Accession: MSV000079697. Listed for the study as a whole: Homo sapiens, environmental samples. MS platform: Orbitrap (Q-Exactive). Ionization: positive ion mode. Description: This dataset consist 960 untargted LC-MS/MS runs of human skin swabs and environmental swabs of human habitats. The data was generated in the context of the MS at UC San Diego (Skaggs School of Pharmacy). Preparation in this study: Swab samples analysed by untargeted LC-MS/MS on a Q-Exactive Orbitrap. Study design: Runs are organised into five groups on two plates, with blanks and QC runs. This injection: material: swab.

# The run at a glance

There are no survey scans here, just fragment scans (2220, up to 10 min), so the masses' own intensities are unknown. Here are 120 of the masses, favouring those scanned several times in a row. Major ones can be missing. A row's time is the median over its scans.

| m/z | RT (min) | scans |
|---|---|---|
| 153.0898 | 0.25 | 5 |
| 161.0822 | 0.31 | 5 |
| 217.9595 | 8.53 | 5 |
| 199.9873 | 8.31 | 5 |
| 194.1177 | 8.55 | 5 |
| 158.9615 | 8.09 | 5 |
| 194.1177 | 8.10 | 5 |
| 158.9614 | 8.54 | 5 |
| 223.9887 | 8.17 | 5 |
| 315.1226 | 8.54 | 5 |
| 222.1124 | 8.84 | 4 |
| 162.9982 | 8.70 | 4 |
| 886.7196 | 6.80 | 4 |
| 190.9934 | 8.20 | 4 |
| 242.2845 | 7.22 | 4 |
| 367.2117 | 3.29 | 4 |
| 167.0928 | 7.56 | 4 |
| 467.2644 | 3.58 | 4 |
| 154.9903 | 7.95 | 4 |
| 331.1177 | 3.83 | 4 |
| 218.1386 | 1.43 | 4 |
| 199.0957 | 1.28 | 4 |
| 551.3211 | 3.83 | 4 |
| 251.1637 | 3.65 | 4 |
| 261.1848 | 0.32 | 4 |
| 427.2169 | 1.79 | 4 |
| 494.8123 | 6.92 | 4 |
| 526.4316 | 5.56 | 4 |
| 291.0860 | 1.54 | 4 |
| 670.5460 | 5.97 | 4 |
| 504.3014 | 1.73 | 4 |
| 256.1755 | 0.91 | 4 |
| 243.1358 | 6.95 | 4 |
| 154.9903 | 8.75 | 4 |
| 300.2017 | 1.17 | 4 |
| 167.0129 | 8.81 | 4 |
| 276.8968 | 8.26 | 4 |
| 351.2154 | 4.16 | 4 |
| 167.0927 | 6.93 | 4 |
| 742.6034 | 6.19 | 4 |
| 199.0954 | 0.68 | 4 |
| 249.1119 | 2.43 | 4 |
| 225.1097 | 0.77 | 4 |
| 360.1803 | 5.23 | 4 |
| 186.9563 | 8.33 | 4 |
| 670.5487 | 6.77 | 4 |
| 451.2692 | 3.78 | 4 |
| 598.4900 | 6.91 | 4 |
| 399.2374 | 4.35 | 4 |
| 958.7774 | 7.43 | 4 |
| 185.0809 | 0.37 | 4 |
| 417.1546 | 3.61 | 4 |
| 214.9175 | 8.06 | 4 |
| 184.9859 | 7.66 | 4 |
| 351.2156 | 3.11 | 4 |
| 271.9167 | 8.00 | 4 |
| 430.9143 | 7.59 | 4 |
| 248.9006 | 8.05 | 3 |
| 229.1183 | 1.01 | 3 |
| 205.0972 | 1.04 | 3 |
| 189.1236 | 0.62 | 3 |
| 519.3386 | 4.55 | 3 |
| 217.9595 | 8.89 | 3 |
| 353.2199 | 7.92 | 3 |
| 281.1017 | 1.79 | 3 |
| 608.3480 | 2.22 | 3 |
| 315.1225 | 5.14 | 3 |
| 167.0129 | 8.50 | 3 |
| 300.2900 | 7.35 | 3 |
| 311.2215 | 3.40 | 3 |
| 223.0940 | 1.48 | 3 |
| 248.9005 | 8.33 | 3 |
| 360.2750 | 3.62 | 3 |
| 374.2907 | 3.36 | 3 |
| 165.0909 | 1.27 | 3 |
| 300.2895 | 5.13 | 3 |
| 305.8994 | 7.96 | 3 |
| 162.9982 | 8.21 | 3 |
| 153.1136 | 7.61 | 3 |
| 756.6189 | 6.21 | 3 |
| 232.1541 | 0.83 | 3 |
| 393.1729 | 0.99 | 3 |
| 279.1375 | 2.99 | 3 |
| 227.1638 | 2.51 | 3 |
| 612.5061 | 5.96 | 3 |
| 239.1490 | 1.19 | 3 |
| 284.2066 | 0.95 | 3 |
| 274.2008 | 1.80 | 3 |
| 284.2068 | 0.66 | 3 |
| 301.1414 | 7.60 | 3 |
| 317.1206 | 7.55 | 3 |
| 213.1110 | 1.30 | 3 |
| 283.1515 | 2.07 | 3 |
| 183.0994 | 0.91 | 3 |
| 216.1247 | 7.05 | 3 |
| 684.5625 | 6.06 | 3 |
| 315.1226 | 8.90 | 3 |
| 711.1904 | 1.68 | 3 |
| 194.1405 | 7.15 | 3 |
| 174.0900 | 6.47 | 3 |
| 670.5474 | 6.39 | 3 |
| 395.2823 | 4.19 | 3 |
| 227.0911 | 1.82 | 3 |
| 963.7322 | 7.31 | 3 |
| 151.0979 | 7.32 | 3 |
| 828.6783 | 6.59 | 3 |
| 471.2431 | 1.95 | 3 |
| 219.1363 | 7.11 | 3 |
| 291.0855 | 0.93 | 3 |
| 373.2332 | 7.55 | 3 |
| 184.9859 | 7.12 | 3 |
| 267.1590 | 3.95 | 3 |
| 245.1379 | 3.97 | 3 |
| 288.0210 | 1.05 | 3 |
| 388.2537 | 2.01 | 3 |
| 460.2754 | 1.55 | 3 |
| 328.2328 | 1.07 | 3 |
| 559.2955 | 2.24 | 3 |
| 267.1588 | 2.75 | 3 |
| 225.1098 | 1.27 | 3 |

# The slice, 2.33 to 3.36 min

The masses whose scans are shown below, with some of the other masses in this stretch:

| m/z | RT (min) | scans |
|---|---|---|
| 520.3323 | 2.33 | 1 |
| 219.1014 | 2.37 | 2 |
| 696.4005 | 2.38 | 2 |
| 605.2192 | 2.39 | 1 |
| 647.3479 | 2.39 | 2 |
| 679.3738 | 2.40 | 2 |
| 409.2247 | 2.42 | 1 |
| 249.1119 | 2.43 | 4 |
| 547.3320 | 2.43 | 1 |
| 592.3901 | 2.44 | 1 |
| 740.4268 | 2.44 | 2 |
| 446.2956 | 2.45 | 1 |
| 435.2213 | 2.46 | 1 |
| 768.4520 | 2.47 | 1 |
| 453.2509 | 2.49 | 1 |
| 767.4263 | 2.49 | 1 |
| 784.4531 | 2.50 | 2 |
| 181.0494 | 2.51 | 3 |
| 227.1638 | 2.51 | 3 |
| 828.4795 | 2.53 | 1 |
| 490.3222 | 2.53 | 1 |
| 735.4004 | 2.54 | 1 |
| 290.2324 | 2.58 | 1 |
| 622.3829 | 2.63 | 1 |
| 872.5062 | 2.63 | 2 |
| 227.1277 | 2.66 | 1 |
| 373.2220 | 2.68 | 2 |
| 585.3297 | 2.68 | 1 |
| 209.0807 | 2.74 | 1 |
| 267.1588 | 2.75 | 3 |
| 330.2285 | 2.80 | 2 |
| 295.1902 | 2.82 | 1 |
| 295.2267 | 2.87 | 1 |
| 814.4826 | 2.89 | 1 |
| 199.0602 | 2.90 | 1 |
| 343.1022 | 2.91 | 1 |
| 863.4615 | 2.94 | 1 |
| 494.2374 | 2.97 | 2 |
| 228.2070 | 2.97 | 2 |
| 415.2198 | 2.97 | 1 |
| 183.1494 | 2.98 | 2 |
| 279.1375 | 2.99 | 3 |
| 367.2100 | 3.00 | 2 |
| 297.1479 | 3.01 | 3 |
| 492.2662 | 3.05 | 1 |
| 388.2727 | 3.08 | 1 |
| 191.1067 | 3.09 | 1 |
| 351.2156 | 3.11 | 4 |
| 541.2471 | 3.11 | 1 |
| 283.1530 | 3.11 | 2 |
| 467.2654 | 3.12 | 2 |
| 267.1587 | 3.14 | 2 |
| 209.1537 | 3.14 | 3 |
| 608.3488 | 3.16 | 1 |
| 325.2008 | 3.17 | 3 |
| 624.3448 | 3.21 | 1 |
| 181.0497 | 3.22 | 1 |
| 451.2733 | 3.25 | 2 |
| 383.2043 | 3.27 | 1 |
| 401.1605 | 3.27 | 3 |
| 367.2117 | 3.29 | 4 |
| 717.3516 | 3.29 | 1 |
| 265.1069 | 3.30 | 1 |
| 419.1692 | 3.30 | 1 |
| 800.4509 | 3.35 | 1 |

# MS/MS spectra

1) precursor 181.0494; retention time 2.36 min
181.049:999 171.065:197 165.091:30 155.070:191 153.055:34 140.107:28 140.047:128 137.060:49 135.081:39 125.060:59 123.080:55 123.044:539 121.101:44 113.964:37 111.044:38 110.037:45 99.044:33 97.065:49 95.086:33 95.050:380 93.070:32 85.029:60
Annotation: [M+H-H2O]+ of C9H10O5; probably Syringic acid, COc1cc(C(=O)O)cc(OC)c1O or a near isomer.
Ranked candidates for C9H10O5 [M+H-H2O]+: Syringic acid, COc1cc(C(=O)O)cc(OC)c1O (0.41); other (0.59)
Assigned peaks: 85.029 C4H5O2+ loss of C5H4O2; 93.070 C7H9+ loss of C2O4; 95.050 C6H7O+ loss of C3H2O3; 97.065 C6H9O+ loss of C3O3; 99.044 C5H7O2+ loss of C4H2O2; 111.044 C6H7O2+ loss of C3H2O2; 123.044 C7H7O2+ loss of C2H2O2; 125.060 C7H9O2+ loss of C2O2; 137.060 C8H9O2+ loss of CO2; 140.047 C7H8O3+•; 153.055 C8H9O3+ loss of CO; 181.049 precursor

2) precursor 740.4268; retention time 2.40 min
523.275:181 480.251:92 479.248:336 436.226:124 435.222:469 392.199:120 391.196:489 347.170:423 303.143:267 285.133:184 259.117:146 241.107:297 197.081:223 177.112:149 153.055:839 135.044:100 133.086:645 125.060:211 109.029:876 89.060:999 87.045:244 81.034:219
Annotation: Fragments with one fitting formula: 133.086 C6H13O3+, 125.060 C7H9O2+, 109.029 C6H5O2+, 89.060 C4H9O2+, 87.045 C4H7O2+, 81.034 C5H5O+.

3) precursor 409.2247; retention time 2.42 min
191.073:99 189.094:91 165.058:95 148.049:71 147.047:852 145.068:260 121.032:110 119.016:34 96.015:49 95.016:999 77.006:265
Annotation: Formula candidates: C19H37O7S+, score 0.11.

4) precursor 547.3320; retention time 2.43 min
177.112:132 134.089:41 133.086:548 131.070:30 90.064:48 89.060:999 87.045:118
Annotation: [M+H]+ of C24H50O13, probably dodecaethylene glycol, OCCOCCOCCOCCOCCOCCOCCOCCOCCOCCOCCOCCO. Class: Organooxygen compounds.
Ranked candidates for C24H50O13 [M+H]+: dodecaethylene glycol, OCCOCCOCCOCCOCCOCCOCCOCCOCCOCCOCCOCCO (0.84); other (0.16)
Assigned peaks: 87.045 C4H7O2+; 89.060 C4H9O2+ (piece *CCOCCO); 133.086 C6H13O3+ (piece *CCOCCOCCO); 177.112 C8H17O4+ (piece *CCOCCOCCOCCO)

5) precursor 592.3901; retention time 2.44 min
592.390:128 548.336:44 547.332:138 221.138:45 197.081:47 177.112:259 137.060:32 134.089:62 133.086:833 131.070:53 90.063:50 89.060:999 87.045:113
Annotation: Likely formula C26H54O13 ([M+NH4]+, ion C26H58NO13+). Class: Organooxygen compounds.
Ranked candidates for C26H54O13 [M+NH4]+: CCOCCOCCOCCOCCOCCOCCOCCOCCOCCOCCOCCOCCO (0.43); OCCOCCOCCOCCOCCOCCCCOCCOCCOCCOCCOCCOCCO (0.05); other (0.52)
Assigned peaks: 87.045 C4H7O2+; 89.060 C4H9O2+; 131.070 C6H11O3+; 133.086 C6H13O3+; 177.112 C8H17O4+; 197.081 C10H13O4+; 221.138 C10H21O5+; 547.332 C24H51O13+ loss of C2H7N; 592.390 precursor

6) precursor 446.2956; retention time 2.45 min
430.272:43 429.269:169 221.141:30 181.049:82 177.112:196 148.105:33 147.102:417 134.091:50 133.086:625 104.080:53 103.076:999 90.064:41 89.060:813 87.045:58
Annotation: [M+NH4]+ of C19H40O10, probably nonaethylene glycol monomethyl ether, COCCOCCOCCOCCOCCOCCOCCOCCOCCO. Class: Organooxygen compounds.
Ranked candidates for C19H40O10 [M+NH4]+: nonaethylene glycol monomethyl ether, COCCOCCOCCOCCOCCOCCOCCOCCOCCO (0.73); other (0.27)
Assigned peaks: 87.045 C4H7O2+; 89.060 C4H9O2+; 103.076 C5H11O2+ (piece *CCOCCOC); 133.086 C6H13O3+; 147.102 C7H15O3+ (piece *CCOCCOCCOC); 177.112 C8H17O4+; 181.049 C9H9O4+; 429.269 C19H41O10+ loss of NH3

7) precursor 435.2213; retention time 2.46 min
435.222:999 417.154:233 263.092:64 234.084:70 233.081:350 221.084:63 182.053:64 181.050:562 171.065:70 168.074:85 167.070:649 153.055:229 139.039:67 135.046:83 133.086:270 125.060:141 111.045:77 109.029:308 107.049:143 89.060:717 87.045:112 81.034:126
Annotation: Ion formula probably C18H36NaO10+. This ion alone may not settle the call.
Assigned peaks: 81.034 C5H5O+; 87.045 C4H7O2+; 89.060 C4H9O2+; 107.049 C7H7O+; 109.029 C6H5O2+; 111.045 C6H7O2+; 125.060 C7H9O2+; 133.086 C6H13O3+; 139.039 C7H7O3+; 153.055 C8H9O3+; 167.070 C9H11O3+; 171.065 C8H11O4+; 181.050 C9H9O4+; 233.081 C13H13O4+; 435.222 precursor

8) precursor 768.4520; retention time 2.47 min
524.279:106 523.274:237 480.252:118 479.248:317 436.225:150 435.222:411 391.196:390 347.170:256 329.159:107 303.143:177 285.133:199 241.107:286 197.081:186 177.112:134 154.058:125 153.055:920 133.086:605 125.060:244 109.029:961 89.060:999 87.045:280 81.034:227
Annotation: Fragments with one fitting formula: 133.086 C6H13O3+, 125.060 C7H9O2+, 109.029 C6H5O2+, 89.060 C4H9O2+, 87.045 C4H7O2+, 81.034 C5H5O+.

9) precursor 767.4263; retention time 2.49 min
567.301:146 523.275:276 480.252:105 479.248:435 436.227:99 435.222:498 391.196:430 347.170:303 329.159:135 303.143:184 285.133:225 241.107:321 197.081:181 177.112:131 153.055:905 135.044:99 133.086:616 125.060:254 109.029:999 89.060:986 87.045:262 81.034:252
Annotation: Fragments with one fitting formula: 133.086 C6H13O3+, 125.060 C7H9O2+, 109.029 C6H5O2+, 89.060 C4H9O2+, 87.045 C4H7O2+, 81.034 C5H5O+.

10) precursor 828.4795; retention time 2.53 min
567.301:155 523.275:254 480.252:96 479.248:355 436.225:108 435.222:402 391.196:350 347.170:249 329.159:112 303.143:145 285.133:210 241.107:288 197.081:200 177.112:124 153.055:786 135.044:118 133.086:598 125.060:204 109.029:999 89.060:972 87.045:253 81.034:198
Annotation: Fragments with one fitting formula: 133.086 C6H13O3+, 125.060 C7H9O2+, 109.029 C6H5O2+, 89.060 C4H9O2+, 87.045 C4H7O2+, 81.034 C5H5O+.

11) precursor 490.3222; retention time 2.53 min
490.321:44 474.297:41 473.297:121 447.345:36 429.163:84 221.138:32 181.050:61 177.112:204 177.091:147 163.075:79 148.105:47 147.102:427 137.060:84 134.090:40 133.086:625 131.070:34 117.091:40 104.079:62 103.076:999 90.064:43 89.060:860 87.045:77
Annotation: [M+NH4]+ of C21H44O11, probably COCCOCCOCCOCCOCCOCCOCCOCCOCCOCCO. Class: Organooxygen compounds.
Ranked candidates for C21H44O11 [M+NH4]+: COCCOCCOCCOCCOCCOCCOCCOCCOCCOCCO (0.74); other (0.26)
Assigned peaks: 87.045 C4H7O2+; 89.060 C4H9O2+; 103.076 C5H11O2+ (piece *CCOCCOC); 133.086 C6H13O3+; 137.060 C8H9O2+; 147.102 C7H15O3+ (piece *CCOCCOCCOC); 163.075 C10H11O2+; 177.091 C11H13O2+; 177.112 C8H17O4+; 181.050 C9H9O4+; 473.297 C21H45O11+ loss of NH3; 490.321 precursor

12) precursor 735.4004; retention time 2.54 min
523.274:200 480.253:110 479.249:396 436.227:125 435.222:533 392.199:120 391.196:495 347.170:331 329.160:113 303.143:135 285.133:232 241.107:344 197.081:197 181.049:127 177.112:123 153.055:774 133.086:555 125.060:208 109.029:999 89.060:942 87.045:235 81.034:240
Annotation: Fragments with one fitting formula: 133.086 C6H13O3+, 125.060 C7H9O2+, 109.029 C6H5O2+, 89.060 C4H9O2+, 87.045 C4H7O2+, 81.034 C5H5O+.

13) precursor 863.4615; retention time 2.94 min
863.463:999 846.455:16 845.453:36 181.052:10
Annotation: Ion formula probably C37H76KO19+. This ion alone may not settle the call.
Assigned peaks: 845.453 C37H74KO18+ loss of H2O; 863.463 precursor

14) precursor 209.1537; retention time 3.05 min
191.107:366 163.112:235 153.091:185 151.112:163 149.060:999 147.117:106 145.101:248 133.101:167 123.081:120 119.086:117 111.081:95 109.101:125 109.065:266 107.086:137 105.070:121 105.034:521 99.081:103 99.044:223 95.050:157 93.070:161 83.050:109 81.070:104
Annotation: Likely formula C13H20O2 ([M+H]+, ion C13H21O2+).
Assigned peaks: 81.070 C6H9+ loss of C7H12O2; 83.050 C5H7O+ loss of C8H14O; 93.070 C7H9+ loss of C6H12O2; 95.050 C6H7O+ loss of C7H14O; 99.044 C5H7O2+ loss of C8H14; 99.081 C6H11O+ loss of C7H10O; 105.034 C7H5O+; 105.070 C8H9+ loss of C5H12O2; 107.086 C8H11+ loss of C5H10O2; 109.065 C7H9O+ loss of C6H12O; 109.101 C8H13+ loss of C5H8O2; 111.081 C7H11O+ loss of C6H10O; 119.086 C9H11+ loss of C4H10O2; 123.081 C8H11O+ loss of C5H10O; 133.101 C10H13+ loss of C3H8O2; 145.101 C11H13+; 147.117 C11H15+ loss of C2H6O2; 151.112 C10H15O+ loss of C3H6O; 153.091 C9H13O2+ loss of C4H8; 163.112 C11H15O+ loss of C2H6O

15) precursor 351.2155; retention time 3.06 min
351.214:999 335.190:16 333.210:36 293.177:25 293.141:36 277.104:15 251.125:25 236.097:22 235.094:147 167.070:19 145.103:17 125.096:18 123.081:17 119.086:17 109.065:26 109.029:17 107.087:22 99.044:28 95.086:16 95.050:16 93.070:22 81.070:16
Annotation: Ion formula probably C18H32NaO5+.
Assigned peaks: 81.070 C6H9+; 93.070 C7H9+; 95.050 C6H7O+; 95.086 C7H11+; 99.044 C5H7O2+; 109.029 C6H5O2+; 109.065 C7H9O+; 119.086 C9H11+; 123.081 C8H11O+; 125.096 C8H13O+; 167.070 C9H11O3+; 235.094 C11H16NaO4+ loss of C7H16O; 251.125 C12H20NaO4+ loss of C6H12O; 351.214 precursor

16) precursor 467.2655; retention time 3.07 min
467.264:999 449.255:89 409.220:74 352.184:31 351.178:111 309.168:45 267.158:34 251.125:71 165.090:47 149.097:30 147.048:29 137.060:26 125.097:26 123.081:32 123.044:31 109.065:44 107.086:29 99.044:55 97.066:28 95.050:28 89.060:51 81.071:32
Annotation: Precursor loses H2O to 449.255. Fragments with one fitting formula: 149.097 C10H13O+, 137.060 C8H9O2+, 125.097 C8H13O+, 123.081 C8H11O+, 109.065 C7H9O+, 107.086 C8H11+, 99.044 C5H7O2+, 89.060 C4H9O2+.

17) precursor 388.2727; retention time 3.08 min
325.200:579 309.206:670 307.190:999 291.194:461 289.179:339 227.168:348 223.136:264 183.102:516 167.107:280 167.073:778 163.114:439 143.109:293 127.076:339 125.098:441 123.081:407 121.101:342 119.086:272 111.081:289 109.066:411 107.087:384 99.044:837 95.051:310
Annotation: Fragments with one fitting formula: 127.076 C7H11O2+, 123.081 C8H11O+, 121.101 C9H13+, 119.086 C9H11+, 111.081 C7H11O+, 99.044 C5H7O2+.

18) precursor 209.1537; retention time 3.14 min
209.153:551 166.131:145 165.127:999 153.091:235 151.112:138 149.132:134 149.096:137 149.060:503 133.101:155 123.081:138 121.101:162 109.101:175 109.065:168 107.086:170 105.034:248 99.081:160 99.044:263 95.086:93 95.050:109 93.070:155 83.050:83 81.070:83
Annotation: Likely formula C13H20O2 ([M+H]+, ion C13H21O2+).
Assigned peaks: 81.070 C6H9+ loss of C7H12O2; 83.050 C5H7O+ loss of C8H14O; 93.070 C7H9+ loss of C6H12O2; 95.050 C6H7O+ loss of C7H14O; 95.086 C7H11+ loss of C6H10O2; 99.044 C5H7O2+ loss of C8H14; 99.081 C6H11O+ loss of C7H10O; 105.034 C7H5O+; 107.086 C8H11+ loss of C5H10O2; 109.065 C7H9O+ loss of C6H12O; 109.101 C8H13+ loss of C5H8O2; 121.101 C9H13+ loss of C4H8O2; 123.081 C8H11O+ loss of C5H10O; 133.101 C10H13+ loss of C3H8O2; 149.096 C10H13O+ loss of C3H8O; 149.132 C11H17+ loss of C2H4O2; 151.112 C10H15O+ loss of C3H6O; 153.091 C9H13O2+ loss of C4H8; 165.127 C11H17O+ loss of C2H4O; 209.153 precursor

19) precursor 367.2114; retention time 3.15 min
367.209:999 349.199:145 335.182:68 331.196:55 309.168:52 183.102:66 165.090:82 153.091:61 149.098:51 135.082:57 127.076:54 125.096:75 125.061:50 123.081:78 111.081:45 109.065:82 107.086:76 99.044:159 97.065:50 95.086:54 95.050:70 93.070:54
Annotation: Fragments with one fitting formula: 127.076 C7H11O2+, 125.096 C8H13O+, 123.081 C8H11O+, 111.081 C7H11O+, 109.065 C7H9O+, 107.086 C8H11+, 99.044 C5H7O2+, 97.065 C6H9O+, 95.086 C7H11+, 95.050 C6H7O+, 93.070 C7H9+.

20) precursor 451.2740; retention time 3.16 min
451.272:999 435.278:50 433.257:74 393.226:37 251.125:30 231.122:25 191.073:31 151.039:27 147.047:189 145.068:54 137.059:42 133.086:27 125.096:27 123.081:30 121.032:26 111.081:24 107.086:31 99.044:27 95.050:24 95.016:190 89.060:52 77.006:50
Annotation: Fragments with one fitting formula: 125.096 C8H13O+, 123.081 C8H11O+, 111.081 C7H11O+, 107.086 C8H11+, 99.044 C5H7O2+, 95.050 C6H7O+, 89.060 C4H9O2+.

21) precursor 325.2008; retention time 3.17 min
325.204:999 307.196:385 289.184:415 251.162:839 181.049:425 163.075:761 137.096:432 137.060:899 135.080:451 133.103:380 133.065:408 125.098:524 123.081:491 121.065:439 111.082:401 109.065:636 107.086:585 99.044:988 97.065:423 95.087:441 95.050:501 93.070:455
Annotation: Fragments with one fitting formula: 137.096 C9H13O+, 135.080 C9H11O+, 123.081 C8H11O+, 121.065 C8H9O+, 109.065 C7H9O+, 107.086 C8H11+, 99.044 C5H7O2+, 97.065 C6H9O+, 95.050 C6H7O+, 93.070 C7H9+.

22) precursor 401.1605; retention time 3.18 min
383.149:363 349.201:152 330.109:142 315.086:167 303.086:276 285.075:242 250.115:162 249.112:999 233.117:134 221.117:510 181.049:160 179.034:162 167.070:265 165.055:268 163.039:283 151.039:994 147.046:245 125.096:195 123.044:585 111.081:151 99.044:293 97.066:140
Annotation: Ion formula probably C22H25O7+. This scan alone may not settle the call.
Assigned peaks: 99.044 C5H7O2+; 111.081 C7H11O+; 123.044 C7H7O2+; 125.096 C8H13O+; 151.039 C8H7O3+; 163.039 C9H7O3+; 165.055 C9H9O3+; 167.070 C9H11O3+; 179.034 C9H7O4+; 181.049 C9H9O4+; 221.117 C13H17O3+ loss of C9H8O4; 233.117 C14H17O3+ loss of C8H8O4; 249.112 C14H17O4+ loss of C8H8O3; 285.075 C16H13O5+ loss of C6H12O2; 303.086 C16H15O6+ loss of C6H10O; 315.086 C17H15O6+ loss of C5H10O; 330.109 C18H18O6+•; 383.149 C22H23O6+ loss of H2O

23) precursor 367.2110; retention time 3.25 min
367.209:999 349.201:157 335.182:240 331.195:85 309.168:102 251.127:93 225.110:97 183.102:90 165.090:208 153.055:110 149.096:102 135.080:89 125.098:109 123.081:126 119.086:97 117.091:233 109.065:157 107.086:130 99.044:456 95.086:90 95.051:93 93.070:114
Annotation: Precursor loses H2O to 349.201. Fragments with one fitting formula: 153.055 C8H9O3+, 149.096 C10H13O+, 135.080 C9H11O+, 123.081 C8H11O+, 119.086 C9H11+, 117.091 C6H13O2+, 109.065 C7H9O+, 107.086 C8H11+, 99.044 C5H7O2+, 95.086 C7H11+, 93.070 C7H9+.

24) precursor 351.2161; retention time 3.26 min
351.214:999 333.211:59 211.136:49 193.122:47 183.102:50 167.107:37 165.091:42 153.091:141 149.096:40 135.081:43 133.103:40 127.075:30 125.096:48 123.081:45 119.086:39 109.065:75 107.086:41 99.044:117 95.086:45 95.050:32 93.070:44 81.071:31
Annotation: Formula candidates: C20H31O5+, score 0.69. If C20H31O5+: assigned ions: 193.122 C12H17O2+, 183.102 C10H15O3+, 167.107 C10H15O2+, 165.091 C10H13O2+, 153.091 C9H13O2+, 149.096 C10H13O+, 135.081 C9H11O+, 127.075 C7H11O2+, 125.096 C8H13O+, 123.081 C8H11O+, 119.086 C9H11+, 109.065 C7H9O+, 107.086 C8H11+, 99.044 C5H7O2+, 95.086 C7H11+, 95.050 C6H7O+, 93.070 C7H9+, 81.071 C6H9+.

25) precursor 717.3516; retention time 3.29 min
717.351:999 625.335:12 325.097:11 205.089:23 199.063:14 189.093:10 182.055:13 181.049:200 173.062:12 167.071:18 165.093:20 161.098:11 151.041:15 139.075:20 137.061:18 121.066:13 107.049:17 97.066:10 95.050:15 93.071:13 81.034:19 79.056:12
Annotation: Fragments with one fitting formula: 107.049 C7H7O+, 95.050 C6H7O+, 81.034 C5H5O+.

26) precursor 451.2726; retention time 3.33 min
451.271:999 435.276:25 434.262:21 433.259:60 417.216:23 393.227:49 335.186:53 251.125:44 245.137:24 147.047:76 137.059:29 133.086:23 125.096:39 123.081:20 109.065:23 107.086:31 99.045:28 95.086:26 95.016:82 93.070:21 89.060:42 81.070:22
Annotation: Fragments with one fitting formula: 125.096 C8H13O+, 109.065 C7H9O+, 107.086 C8H11+, 99.045 C5H7O2+, 95.086 C7H11+, 93.070 C7H9+, 89.060 C4H9O2+, 81.070 C6H9+.

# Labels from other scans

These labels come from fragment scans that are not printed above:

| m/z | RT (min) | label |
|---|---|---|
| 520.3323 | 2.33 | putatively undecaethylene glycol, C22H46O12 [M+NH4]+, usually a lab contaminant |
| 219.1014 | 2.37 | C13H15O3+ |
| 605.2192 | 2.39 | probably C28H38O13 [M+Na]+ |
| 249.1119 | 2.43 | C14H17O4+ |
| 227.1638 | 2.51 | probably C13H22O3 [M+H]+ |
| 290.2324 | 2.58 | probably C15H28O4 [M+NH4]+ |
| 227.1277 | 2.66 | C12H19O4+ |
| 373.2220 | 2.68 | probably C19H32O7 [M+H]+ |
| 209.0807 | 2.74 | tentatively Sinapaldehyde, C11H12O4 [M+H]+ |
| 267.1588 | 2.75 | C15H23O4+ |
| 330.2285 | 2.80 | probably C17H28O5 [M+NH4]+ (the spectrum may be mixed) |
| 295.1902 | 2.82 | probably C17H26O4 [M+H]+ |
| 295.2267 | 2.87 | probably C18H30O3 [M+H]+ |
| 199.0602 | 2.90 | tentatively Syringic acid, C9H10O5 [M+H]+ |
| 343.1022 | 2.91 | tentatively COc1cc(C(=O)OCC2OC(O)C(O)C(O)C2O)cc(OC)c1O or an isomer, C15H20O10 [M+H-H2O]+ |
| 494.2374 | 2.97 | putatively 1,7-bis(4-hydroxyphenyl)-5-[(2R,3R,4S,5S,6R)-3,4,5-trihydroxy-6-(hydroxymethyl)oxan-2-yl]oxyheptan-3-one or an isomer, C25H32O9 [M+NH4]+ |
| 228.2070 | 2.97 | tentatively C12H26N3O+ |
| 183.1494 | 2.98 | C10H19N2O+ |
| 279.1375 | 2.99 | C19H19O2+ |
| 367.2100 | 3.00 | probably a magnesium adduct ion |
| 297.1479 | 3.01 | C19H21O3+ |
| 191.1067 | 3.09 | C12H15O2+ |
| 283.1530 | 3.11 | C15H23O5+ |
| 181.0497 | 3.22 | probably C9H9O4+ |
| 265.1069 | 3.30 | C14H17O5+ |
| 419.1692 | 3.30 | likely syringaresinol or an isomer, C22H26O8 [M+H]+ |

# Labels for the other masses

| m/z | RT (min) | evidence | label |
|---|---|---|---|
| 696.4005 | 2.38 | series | likely an ethoxylated polymer, one of a series 44.026 Da apart in neutral mass |
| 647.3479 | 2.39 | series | likely an ethoxylated polymer, one of a series 44.026 Da apart in neutral mass |
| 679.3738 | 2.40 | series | likely an ethoxylated polymer, one of a series 44.026 Da apart in neutral mass |
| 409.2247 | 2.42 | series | likely an ethoxylated polymer, one of a series 44.026 Da apart in neutral mass |
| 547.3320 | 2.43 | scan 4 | likely dodecaethylene glycol, C24H50O13 [M+H]+, usually a lab contaminant |
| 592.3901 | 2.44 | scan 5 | probably C26H54O13 [M+NH4]+, in a PEG-type series, so probably a contaminant |
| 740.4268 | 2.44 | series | likely an ethoxylated polymer, one of a series 44.026 Da apart in neutral mass |
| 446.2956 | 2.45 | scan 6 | likely nonaethylene glycol monomethyl ether, C19H40O10 [M+NH4]+, usually a lab contaminant |
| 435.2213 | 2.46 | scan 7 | tentatively C18H36NaO10+ |
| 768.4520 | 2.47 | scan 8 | unknown |
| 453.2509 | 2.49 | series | likely an ethoxylated polymer, one of a series 44.026 Da apart in neutral mass |
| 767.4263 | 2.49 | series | likely an ethoxylated polymer, one of a series 44.026 Da apart in neutral mass |
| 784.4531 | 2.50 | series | likely an ethoxylated polymer, one of a series 44.026 Da apart in neutral mass |
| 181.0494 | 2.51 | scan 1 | likely Syringic acid or an isomer, C9H10O5 [M+H-H2O]+ |
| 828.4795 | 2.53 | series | likely an ethoxylated polymer, one of a series 44.026 Da apart in neutral mass |
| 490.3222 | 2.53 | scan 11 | likely COCCOCCOCCOCCOCCOCCOCCOCCOCCOCCO, C21H44O11 [M+NH4]+, usually a lab contaminant |
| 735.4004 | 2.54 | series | likely an ethoxylated polymer, one of a series 44.026 Da apart in neutral mass |
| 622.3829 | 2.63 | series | likely an ethoxylated polymer, one of a series 44.026 Da apart in neutral mass |
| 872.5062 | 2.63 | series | likely an ethoxylated polymer, one of a series 44.026 Da apart in neutral mass |
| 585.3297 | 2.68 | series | likely an ethoxylated polymer, one of a series 44.026 Da apart in neutral mass |
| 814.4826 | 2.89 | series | likely an ethoxylated polymer, one of a series 44.026 Da apart in neutral mass |
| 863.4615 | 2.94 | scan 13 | tentatively C37H76KO19+, in a PEG-type series, so probably a contaminant |
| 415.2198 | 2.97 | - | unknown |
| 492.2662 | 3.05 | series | likely an ethoxylated polymer, one of a series 44.026 Da apart in neutral mass |
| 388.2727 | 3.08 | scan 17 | unknown |
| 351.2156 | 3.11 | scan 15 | tentatively C18H32NaO5+ |
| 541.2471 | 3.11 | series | likely an ethoxylated polymer, one of a series 44.026 Da apart in neutral mass |
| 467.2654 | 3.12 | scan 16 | unknown |
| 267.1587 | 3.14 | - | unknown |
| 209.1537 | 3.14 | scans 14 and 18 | probably C13H20O2 [M+H]+ |
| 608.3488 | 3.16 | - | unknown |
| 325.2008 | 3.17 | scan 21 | unknown |
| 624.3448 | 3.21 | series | likely an ethoxylated polymer, one of a series 44.026 Da apart in neutral mass |
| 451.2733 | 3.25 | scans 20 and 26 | unknown |
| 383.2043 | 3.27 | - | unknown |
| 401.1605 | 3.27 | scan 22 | tentatively C22H25O7+ |
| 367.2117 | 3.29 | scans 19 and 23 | unknown |
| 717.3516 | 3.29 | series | likely an ethoxylated polymer, one of a series 44.026 Da apart in neutral mass |
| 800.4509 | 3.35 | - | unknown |